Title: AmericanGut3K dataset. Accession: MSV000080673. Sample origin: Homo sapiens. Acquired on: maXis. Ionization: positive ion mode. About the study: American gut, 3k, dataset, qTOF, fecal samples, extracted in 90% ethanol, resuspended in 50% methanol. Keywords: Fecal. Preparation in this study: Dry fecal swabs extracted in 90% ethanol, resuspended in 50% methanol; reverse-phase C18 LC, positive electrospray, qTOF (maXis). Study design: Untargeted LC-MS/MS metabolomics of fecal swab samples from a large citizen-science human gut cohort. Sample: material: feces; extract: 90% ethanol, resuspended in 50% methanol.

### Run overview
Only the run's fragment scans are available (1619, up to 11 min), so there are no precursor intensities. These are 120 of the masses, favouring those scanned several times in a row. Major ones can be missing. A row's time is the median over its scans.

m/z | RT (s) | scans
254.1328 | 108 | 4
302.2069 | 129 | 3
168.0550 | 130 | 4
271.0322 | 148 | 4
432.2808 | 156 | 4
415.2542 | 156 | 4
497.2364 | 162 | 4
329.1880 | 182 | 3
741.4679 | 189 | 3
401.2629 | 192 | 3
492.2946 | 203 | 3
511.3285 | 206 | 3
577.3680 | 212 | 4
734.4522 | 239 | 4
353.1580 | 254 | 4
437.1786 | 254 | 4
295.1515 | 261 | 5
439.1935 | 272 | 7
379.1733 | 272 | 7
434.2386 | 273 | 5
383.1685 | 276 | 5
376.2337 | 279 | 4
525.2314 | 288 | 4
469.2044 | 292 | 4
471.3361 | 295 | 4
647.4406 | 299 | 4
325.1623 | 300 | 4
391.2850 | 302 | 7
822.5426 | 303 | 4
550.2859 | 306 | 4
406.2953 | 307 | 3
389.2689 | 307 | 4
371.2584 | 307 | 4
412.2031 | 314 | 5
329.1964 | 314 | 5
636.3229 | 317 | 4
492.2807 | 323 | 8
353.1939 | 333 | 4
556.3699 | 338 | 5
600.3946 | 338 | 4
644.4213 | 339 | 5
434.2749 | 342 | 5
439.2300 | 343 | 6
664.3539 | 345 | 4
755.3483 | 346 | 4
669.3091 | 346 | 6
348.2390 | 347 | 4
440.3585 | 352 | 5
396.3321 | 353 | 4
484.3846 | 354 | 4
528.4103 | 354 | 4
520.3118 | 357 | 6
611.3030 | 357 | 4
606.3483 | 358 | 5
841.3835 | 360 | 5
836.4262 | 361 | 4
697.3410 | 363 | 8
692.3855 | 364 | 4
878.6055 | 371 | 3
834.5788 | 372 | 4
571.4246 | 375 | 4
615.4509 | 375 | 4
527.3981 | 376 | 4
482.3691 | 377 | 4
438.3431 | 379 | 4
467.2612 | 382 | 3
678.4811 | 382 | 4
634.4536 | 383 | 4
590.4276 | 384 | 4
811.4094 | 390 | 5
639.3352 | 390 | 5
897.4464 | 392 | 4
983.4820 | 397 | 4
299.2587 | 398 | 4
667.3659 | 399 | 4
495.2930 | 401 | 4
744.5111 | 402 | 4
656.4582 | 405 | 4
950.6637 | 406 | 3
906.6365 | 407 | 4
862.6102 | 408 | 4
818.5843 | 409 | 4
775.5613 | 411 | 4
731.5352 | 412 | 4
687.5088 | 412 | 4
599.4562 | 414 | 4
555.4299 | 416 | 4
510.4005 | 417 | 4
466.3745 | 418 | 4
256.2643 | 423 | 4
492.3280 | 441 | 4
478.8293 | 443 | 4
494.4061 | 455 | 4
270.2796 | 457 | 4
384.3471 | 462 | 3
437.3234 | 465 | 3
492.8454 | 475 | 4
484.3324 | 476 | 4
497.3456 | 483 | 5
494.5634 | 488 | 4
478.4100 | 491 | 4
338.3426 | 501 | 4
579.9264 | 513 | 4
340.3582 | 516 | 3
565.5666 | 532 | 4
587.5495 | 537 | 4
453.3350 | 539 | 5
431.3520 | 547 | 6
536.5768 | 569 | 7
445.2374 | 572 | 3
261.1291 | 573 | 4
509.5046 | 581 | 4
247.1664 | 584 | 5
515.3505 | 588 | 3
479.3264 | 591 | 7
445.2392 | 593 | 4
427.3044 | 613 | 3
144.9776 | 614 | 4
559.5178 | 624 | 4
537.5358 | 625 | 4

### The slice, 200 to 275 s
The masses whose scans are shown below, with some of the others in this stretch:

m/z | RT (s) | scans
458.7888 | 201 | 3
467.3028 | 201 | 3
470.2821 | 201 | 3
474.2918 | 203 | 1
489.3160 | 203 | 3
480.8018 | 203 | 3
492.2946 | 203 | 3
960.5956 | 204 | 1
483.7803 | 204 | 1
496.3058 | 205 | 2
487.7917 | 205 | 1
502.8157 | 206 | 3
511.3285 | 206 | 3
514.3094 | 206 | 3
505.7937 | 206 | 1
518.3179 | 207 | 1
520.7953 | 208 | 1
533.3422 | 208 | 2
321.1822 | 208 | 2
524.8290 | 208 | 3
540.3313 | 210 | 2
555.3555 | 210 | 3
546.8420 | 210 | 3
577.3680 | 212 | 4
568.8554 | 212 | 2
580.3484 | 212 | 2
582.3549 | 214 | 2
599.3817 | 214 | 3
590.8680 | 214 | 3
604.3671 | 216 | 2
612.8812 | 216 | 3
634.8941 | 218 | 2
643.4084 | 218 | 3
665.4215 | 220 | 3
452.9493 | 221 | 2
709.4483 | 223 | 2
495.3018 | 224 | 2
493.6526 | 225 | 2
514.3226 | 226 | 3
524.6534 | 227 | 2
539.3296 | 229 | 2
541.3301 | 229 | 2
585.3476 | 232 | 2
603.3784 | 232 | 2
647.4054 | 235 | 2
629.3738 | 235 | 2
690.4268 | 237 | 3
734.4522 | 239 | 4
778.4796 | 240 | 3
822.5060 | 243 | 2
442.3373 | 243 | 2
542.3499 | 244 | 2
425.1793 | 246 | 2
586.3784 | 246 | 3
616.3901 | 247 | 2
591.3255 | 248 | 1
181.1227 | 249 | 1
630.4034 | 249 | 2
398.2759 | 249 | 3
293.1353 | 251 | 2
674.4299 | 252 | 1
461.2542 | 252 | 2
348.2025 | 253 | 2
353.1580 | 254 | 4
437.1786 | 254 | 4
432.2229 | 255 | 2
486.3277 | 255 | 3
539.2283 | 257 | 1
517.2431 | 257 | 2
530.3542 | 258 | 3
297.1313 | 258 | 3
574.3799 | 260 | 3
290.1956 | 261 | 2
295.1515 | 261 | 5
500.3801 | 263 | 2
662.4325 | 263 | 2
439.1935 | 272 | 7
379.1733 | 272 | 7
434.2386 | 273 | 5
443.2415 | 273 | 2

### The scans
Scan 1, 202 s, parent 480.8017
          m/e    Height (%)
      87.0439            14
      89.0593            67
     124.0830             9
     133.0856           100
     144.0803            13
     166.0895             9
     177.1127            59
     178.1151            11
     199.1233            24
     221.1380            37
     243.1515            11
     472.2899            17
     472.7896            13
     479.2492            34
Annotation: Small ions: 144.0803 C10H10N+, 89.0593 C4H9O2+, 87.0439 C4H7O2+. Often a marker: 89.0593 (polyethylene glycol unit); isomers are possible.

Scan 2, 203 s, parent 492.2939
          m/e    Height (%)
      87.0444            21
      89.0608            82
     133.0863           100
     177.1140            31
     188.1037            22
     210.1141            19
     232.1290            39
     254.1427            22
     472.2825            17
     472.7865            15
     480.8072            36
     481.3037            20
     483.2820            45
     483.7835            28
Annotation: Small ions: 87.0444 C4H7O2+.

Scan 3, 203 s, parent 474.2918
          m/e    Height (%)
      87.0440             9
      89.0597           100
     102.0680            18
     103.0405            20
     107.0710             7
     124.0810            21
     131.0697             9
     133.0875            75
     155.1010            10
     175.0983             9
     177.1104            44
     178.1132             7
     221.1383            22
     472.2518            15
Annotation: Ion formula probably C20H44NO11+.
Fragment ions: 87.0440 C4H7O2+; 89.0597 C4H9O2+; 107.0710 C4H11O3+; 131.0697 C6H11O3+; 221.1383 C10H21O5+

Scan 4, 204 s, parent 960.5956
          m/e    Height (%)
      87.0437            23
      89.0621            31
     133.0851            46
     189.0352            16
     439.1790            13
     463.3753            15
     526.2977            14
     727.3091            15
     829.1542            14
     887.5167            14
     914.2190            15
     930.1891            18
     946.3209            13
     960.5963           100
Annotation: Ion formula probably C42H90NO22+. This scan alone may not settle the call.

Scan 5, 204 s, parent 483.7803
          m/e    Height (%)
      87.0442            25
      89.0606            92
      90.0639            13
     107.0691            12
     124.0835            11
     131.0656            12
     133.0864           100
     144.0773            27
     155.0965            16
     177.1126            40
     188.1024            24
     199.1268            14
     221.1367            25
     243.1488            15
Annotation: Small ions: 107.0691 C4H11O3+, 87.0442 C4H7O2+.

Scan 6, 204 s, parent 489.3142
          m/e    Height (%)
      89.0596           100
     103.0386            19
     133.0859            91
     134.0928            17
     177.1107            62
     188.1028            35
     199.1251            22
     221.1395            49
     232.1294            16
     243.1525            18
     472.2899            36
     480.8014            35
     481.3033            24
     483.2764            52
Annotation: Small ions: 103.0386 C4H7O3+, 89.0596 C4H9O2+. Often a marker: 89.0596 (polyethylene glycol unit); isomers are possible. Candidate ion formulas, none certain: C24H45N2O8+ 0.18.

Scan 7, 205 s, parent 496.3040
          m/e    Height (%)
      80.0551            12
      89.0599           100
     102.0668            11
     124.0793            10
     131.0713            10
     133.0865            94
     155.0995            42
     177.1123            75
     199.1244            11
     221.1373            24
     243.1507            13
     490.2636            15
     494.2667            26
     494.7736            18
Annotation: Small ions: 89.0599 C4H9O2+. Often a marker: 89.0599 (polyethylene glycol unit); isomers are possible.

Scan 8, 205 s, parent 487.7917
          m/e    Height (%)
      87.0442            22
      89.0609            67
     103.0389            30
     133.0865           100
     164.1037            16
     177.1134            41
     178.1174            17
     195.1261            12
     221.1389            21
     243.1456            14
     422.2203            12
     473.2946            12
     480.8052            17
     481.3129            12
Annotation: Small ions: 103.0389 C4H7O3+, 87.0442 C4H7O2+.

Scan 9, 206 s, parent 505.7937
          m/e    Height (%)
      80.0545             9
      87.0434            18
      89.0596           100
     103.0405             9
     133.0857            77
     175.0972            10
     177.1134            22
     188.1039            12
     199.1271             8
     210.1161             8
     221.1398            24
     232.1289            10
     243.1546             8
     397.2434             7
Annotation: Small ions: 89.0596 C4H9O2+, 87.0434 C4H7O2+. Often a marker: 89.0596 (polyethylene glycol unit); isomers are possible.

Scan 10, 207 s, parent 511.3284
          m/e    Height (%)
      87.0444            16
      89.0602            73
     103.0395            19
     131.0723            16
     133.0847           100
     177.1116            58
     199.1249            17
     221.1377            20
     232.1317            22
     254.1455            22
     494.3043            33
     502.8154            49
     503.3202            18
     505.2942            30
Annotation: Ion formula probably C28H47O8+. This scan alone may not settle the call.
Fragment ions: 87.0444 C4H7O2+; 103.0395 C4H7O3+

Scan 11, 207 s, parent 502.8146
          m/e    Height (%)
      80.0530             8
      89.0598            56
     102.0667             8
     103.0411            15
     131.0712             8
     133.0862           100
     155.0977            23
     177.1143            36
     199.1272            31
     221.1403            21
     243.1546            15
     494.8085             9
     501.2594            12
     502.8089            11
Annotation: Small ions: 89.0598 C4H9O2+. Often a marker: 89.0598 (polyethylene glycol unit); isomers are possible.

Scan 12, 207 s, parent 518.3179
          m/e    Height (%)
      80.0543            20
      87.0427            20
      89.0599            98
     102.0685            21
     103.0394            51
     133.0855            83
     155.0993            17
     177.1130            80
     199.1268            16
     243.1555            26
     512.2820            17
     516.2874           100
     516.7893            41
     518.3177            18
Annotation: Ion formula probably C22H48NO12+. This scan alone may not settle the call.

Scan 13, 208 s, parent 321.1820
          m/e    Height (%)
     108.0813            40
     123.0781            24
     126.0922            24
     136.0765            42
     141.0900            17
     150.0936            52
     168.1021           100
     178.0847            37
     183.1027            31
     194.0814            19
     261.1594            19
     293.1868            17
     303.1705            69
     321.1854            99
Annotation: Losses from the precursor: H2O to 303.1705, CO to 293.1868, C2H4O2 to 261.1594. Small ions: 108.0813 C7H10N+.

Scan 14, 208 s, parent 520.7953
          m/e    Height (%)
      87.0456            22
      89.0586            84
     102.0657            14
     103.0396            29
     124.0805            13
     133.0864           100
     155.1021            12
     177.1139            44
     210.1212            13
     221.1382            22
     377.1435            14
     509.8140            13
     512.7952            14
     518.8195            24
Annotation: Small ions: 103.0396 C4H7O3+, 102.0657 C3H8N3O+, 89.0586 C4H9O2+. Often a marker: 89.0586 (polyethylene glycol unit); isomers are possible.

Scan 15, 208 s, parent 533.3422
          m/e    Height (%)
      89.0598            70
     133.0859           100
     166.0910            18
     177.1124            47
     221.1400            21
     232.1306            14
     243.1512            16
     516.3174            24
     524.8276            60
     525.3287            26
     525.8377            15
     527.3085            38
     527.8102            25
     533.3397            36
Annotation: Small ions: 89.0598 C4H9O2+. Often a marker: 89.0598 (polyethylene glycol unit); isomers are possible.

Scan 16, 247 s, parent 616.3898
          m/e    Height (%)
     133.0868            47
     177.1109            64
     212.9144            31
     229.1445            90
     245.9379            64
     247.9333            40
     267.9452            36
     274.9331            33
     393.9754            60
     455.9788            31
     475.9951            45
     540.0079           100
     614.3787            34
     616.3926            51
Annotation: Ion formula probably C28H58NO13+. This scan alone may not settle the call. Some main peaks are unassigned, so the spectrum may be mixed.

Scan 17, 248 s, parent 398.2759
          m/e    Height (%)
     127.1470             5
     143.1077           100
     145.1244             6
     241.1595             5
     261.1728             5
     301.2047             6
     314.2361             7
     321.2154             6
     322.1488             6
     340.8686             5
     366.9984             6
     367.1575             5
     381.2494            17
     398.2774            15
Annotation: Ion formula probably C18H40NO8+. This scan alone may not settle the call.

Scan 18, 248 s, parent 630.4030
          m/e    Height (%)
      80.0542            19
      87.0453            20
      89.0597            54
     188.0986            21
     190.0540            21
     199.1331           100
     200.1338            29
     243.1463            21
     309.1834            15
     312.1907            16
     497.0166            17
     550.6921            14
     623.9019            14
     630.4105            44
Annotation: Ion formula probably C29H60NO13+. This scan alone may not settle the call.

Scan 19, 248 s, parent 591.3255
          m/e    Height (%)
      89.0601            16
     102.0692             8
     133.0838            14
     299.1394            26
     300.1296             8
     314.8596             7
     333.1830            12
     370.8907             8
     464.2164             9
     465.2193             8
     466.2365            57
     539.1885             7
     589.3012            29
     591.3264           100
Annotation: Ion formula probably C29H52O10P+. This scan alone may not settle the call.

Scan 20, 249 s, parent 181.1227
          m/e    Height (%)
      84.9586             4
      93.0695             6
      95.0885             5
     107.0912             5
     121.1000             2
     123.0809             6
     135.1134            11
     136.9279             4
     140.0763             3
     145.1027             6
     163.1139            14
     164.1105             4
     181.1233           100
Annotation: The ion is C11H17O2+. This scan alone may not settle the call.

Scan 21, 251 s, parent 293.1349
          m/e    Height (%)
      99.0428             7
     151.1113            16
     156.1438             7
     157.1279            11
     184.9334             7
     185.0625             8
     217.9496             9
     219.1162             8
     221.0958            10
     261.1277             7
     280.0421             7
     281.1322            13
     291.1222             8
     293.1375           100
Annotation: Ion formula probably C14H22NaO5+. This scan alone may not settle the call.

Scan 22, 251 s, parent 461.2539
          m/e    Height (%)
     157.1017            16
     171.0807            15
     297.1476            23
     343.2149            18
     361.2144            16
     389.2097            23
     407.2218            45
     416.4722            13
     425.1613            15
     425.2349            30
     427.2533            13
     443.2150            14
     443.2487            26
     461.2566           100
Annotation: Losses from the precursor: 3 H2O to 407.2218. Small ions: 157.1017 C12H13+.

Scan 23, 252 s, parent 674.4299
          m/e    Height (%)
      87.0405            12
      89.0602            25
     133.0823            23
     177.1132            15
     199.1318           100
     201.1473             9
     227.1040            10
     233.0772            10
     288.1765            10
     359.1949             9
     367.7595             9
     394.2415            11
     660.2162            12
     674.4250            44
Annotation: Likely formula C31H60O14 ([M+NH4]+, ion C31H64NO14+). This scan alone may not settle the call.
Fragment ions: 89.0602 C4H9O2+; 199.1318 C11H19O3+; 201.1473 C11H21O3+; 394.2415 C18H36NO8+; 674.4250 C31H64NO14+ (precursor)

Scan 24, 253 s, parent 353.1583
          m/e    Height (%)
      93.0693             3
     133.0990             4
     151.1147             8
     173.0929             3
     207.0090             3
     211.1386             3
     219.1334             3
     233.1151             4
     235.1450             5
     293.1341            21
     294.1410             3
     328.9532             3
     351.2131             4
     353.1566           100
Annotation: Ion formula probably C16H26NaO7+. This scan alone may not settle the call.

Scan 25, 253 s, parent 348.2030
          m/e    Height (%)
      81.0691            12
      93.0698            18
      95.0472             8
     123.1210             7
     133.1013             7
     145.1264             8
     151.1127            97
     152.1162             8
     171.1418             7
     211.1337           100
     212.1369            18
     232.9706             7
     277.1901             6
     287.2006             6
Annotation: The ion is C16H30NO7+. This scan alone may not settle the call.
Fragment ions: 81.0691 C6H9+; 93.0698 C7H9+; 211.1337 C12H19O3+

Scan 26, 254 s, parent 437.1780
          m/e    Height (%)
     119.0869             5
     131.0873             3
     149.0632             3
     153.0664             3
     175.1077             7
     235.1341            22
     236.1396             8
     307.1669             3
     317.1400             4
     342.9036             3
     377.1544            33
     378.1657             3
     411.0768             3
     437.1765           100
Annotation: The ion is C20H30NaO9+. This scan alone may not settle the call.
Fragment ions: 377.1544 C18H26NaO7+ (loss of C2H4O2); 437.1765 C20H30NaO9+ (precursor)

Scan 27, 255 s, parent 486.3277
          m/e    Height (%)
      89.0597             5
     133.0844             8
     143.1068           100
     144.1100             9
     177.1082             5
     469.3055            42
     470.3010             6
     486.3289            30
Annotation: Ion formula probably C22H48NO10+. Another ion of the same compound would help confirm this.
Fragment ions: 89.0597 C4H9O2+; 143.1068 C8H15O2+; 486.3289 C22H48NO10+ (precursor)

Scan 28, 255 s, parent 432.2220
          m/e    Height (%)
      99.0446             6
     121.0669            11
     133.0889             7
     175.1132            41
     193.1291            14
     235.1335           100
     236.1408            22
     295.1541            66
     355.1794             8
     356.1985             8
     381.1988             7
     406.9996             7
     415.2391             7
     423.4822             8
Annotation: Ion formula probably C20H34NO9+. This scan alone may not settle the call.
Fragment ions: 99.0446 C5H7O2+; 235.1335 C14H19O3+; 236.1408 C14H20O3+•; 295.1541 C16H23O5+

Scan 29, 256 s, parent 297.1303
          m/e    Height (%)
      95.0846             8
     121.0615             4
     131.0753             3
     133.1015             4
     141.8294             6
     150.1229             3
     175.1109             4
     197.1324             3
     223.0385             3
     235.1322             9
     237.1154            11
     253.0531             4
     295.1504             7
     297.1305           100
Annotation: Ion formula probably C13H22NaO6+.

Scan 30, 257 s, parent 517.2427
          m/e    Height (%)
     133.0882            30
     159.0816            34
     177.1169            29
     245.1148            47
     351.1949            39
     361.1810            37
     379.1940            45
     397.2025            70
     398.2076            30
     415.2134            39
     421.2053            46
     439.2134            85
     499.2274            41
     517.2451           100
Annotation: The ion is C28H37O9+. This scan alone may not settle the call.

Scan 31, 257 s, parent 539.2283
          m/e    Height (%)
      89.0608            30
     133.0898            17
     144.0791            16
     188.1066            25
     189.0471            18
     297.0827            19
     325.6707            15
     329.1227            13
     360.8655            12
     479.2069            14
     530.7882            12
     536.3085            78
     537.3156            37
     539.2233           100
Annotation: Ion formula probably C28H36NaO9+. This scan alone may not settle the call. Some main peaks are unassigned, so the spectrum may be mixed.

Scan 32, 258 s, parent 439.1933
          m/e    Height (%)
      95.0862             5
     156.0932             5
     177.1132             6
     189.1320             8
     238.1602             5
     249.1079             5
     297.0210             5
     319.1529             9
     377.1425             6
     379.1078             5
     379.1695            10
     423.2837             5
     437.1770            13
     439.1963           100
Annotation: Small ions: 95.0862 C7H11+.

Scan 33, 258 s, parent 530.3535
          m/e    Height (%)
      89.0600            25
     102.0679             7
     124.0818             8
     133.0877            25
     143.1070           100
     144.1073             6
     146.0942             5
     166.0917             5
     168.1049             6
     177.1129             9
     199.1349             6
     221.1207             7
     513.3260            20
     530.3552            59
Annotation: Ion formula probably C24H52NO11+.
Fragment ions: 89.0600 C4H9O2+; 143.1070 C8H15O2+; 513.3260 C24H49O11+ (loss of NH3); 530.3552 C24H52NO11+ (precursor)

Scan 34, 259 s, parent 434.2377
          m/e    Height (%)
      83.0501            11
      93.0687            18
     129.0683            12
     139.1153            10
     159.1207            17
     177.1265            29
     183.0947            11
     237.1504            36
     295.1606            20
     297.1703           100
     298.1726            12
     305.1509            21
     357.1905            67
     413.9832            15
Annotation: Ion formula probably C20H36NO9+.
Fragment ions: 93.0687 C7H9+; 177.1265 C12H17O+; 237.1504 C17H19N+•; 297.1703 C16H25O5+; 357.1905 C18H29O7+ (loss of C2H7NO2)

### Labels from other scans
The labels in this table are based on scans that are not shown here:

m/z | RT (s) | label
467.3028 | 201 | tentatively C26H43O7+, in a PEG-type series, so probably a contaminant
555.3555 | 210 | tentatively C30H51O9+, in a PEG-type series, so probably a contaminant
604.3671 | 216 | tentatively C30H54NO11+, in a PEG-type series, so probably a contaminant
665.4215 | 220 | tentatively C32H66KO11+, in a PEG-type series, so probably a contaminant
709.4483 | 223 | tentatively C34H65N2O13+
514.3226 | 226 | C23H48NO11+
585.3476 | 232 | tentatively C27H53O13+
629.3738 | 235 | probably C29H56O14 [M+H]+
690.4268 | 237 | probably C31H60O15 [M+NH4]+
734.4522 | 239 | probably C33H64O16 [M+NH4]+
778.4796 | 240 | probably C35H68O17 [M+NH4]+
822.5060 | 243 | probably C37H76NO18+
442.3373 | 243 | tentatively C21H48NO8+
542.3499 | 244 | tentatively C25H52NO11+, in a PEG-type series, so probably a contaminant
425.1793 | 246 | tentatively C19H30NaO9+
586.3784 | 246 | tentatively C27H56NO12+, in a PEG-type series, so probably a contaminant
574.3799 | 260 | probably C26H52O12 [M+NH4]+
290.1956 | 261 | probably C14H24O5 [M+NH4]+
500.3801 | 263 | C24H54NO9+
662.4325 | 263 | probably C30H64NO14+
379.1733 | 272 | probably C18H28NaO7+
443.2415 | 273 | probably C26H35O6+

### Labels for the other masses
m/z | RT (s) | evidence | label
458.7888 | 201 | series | probably a PEG-type polymer or detergent, in a series with steps of C2H4O
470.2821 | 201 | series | probably a PEG-type polymer or detergent, in a series with steps of C2H4O
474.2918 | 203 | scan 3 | tentatively C20H44NO11+, in a PEG-type series, so probably a contaminant
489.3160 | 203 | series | probably a PEG-type polymer or detergent, in a series with steps of C2H4O
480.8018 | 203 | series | probably a PEG-type polymer or detergent, in a series with steps of C2H4O
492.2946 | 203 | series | probably a PEG-type polymer or detergent, in a series with steps of C2H4O
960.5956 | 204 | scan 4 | tentatively C42H90NO22+, in a PEG-type series, so probably a contaminant
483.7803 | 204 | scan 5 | unknown
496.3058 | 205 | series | probably a PEG-type polymer or detergent, in a series with steps of C2H4O
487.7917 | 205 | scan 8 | unknown
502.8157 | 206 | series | probably a PEG-type polymer or detergent, in a series with steps of C2H4O
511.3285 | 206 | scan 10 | tentatively C28H47O8+, in a PEG-type series, so probably a contaminant
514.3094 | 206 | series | probably a PEG-type polymer or detergent, in a series with steps of C2H4O
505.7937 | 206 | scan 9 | unknown
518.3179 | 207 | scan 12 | tentatively C22H48NO12+, in a PEG-type series, so probably a contaminant
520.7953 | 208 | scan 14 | unknown
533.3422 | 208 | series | probably a PEG-type polymer or detergent, in a series with steps of C2H4O
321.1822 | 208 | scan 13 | unknown
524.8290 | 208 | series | probably a PEG-type polymer or detergent, in a series with steps of C2H4O
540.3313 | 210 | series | probably a PEG-type polymer or detergent, in a series with steps of C2H4O
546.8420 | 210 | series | probably a PEG-type polymer or detergent, in a series with steps of C2H4O
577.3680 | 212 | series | probably a PEG-type polymer or detergent, in a series with steps of C2H4O
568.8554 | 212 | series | probably a PEG-type polymer or detergent, in a series with steps of C2H4O
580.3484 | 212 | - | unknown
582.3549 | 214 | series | probably a PEG-type polymer or detergent, in a series with steps of C2H4O
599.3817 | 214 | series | probably a PEG-type polymer or detergent, in a series with steps of C2H4O
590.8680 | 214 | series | probably a PEG-type polymer or detergent, in a series with steps of C2H4O
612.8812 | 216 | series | probably a PEG-type polymer or detergent, in a series with steps of C2H4O
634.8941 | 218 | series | probably a PEG-type polymer or detergent, in a series with steps of C2H4O
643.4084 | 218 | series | probably a PEG-type polymer or detergent, in a series with steps of C2H4O
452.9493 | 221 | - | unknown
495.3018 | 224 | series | probably a PEG-type polymer or detergent, in a series with steps of C2H4O
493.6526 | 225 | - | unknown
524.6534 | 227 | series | probably a PEG-type polymer or detergent, in a series with steps of C2H4O
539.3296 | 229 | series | probably a PEG-type polymer or detergent, in a series with steps of C2H4O
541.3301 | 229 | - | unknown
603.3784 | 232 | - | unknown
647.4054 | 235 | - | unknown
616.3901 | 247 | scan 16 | tentatively C28H58NO13+ (the spectrum may be mixed)
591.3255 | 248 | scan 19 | tentatively C29H52O10P+
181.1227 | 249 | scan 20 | probably C11H17O2+
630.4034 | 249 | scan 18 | tentatively C29H60NO13+, in a PEG-type series, so probably a contaminant
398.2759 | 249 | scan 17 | tentatively C18H40NO8+
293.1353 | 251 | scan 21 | tentatively C14H22NaO5+
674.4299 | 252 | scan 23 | probably C31H60O14 [M+NH4]+, in a PEG-type series, so probably a contaminant
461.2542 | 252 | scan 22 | unknown
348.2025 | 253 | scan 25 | probably C16H30NO7+
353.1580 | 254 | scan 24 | tentatively C16H26NaO7+
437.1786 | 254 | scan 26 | probably C20H30NaO9+
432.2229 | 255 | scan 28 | tentatively C20H34NO9+
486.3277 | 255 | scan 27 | tentatively C22H48NO10+
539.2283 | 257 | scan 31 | tentatively C28H36NaO9+ (the spectrum may be mixed)
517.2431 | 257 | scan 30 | probably C28H37O9+
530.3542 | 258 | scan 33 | tentatively C24H52NO11+
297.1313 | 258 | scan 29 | tentatively C13H22NaO6+
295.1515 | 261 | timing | probably [M+Na]+ of the molecule that gives 290.1956 (C14H24O5)
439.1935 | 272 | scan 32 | unknown
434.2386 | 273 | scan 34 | tentatively C20H36NO9+

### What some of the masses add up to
- At 261 s, 2 masses probably come from one molecule, C14H24O5: 290.1956 [M+NH4]+ and 295.1515 [M+Na]+.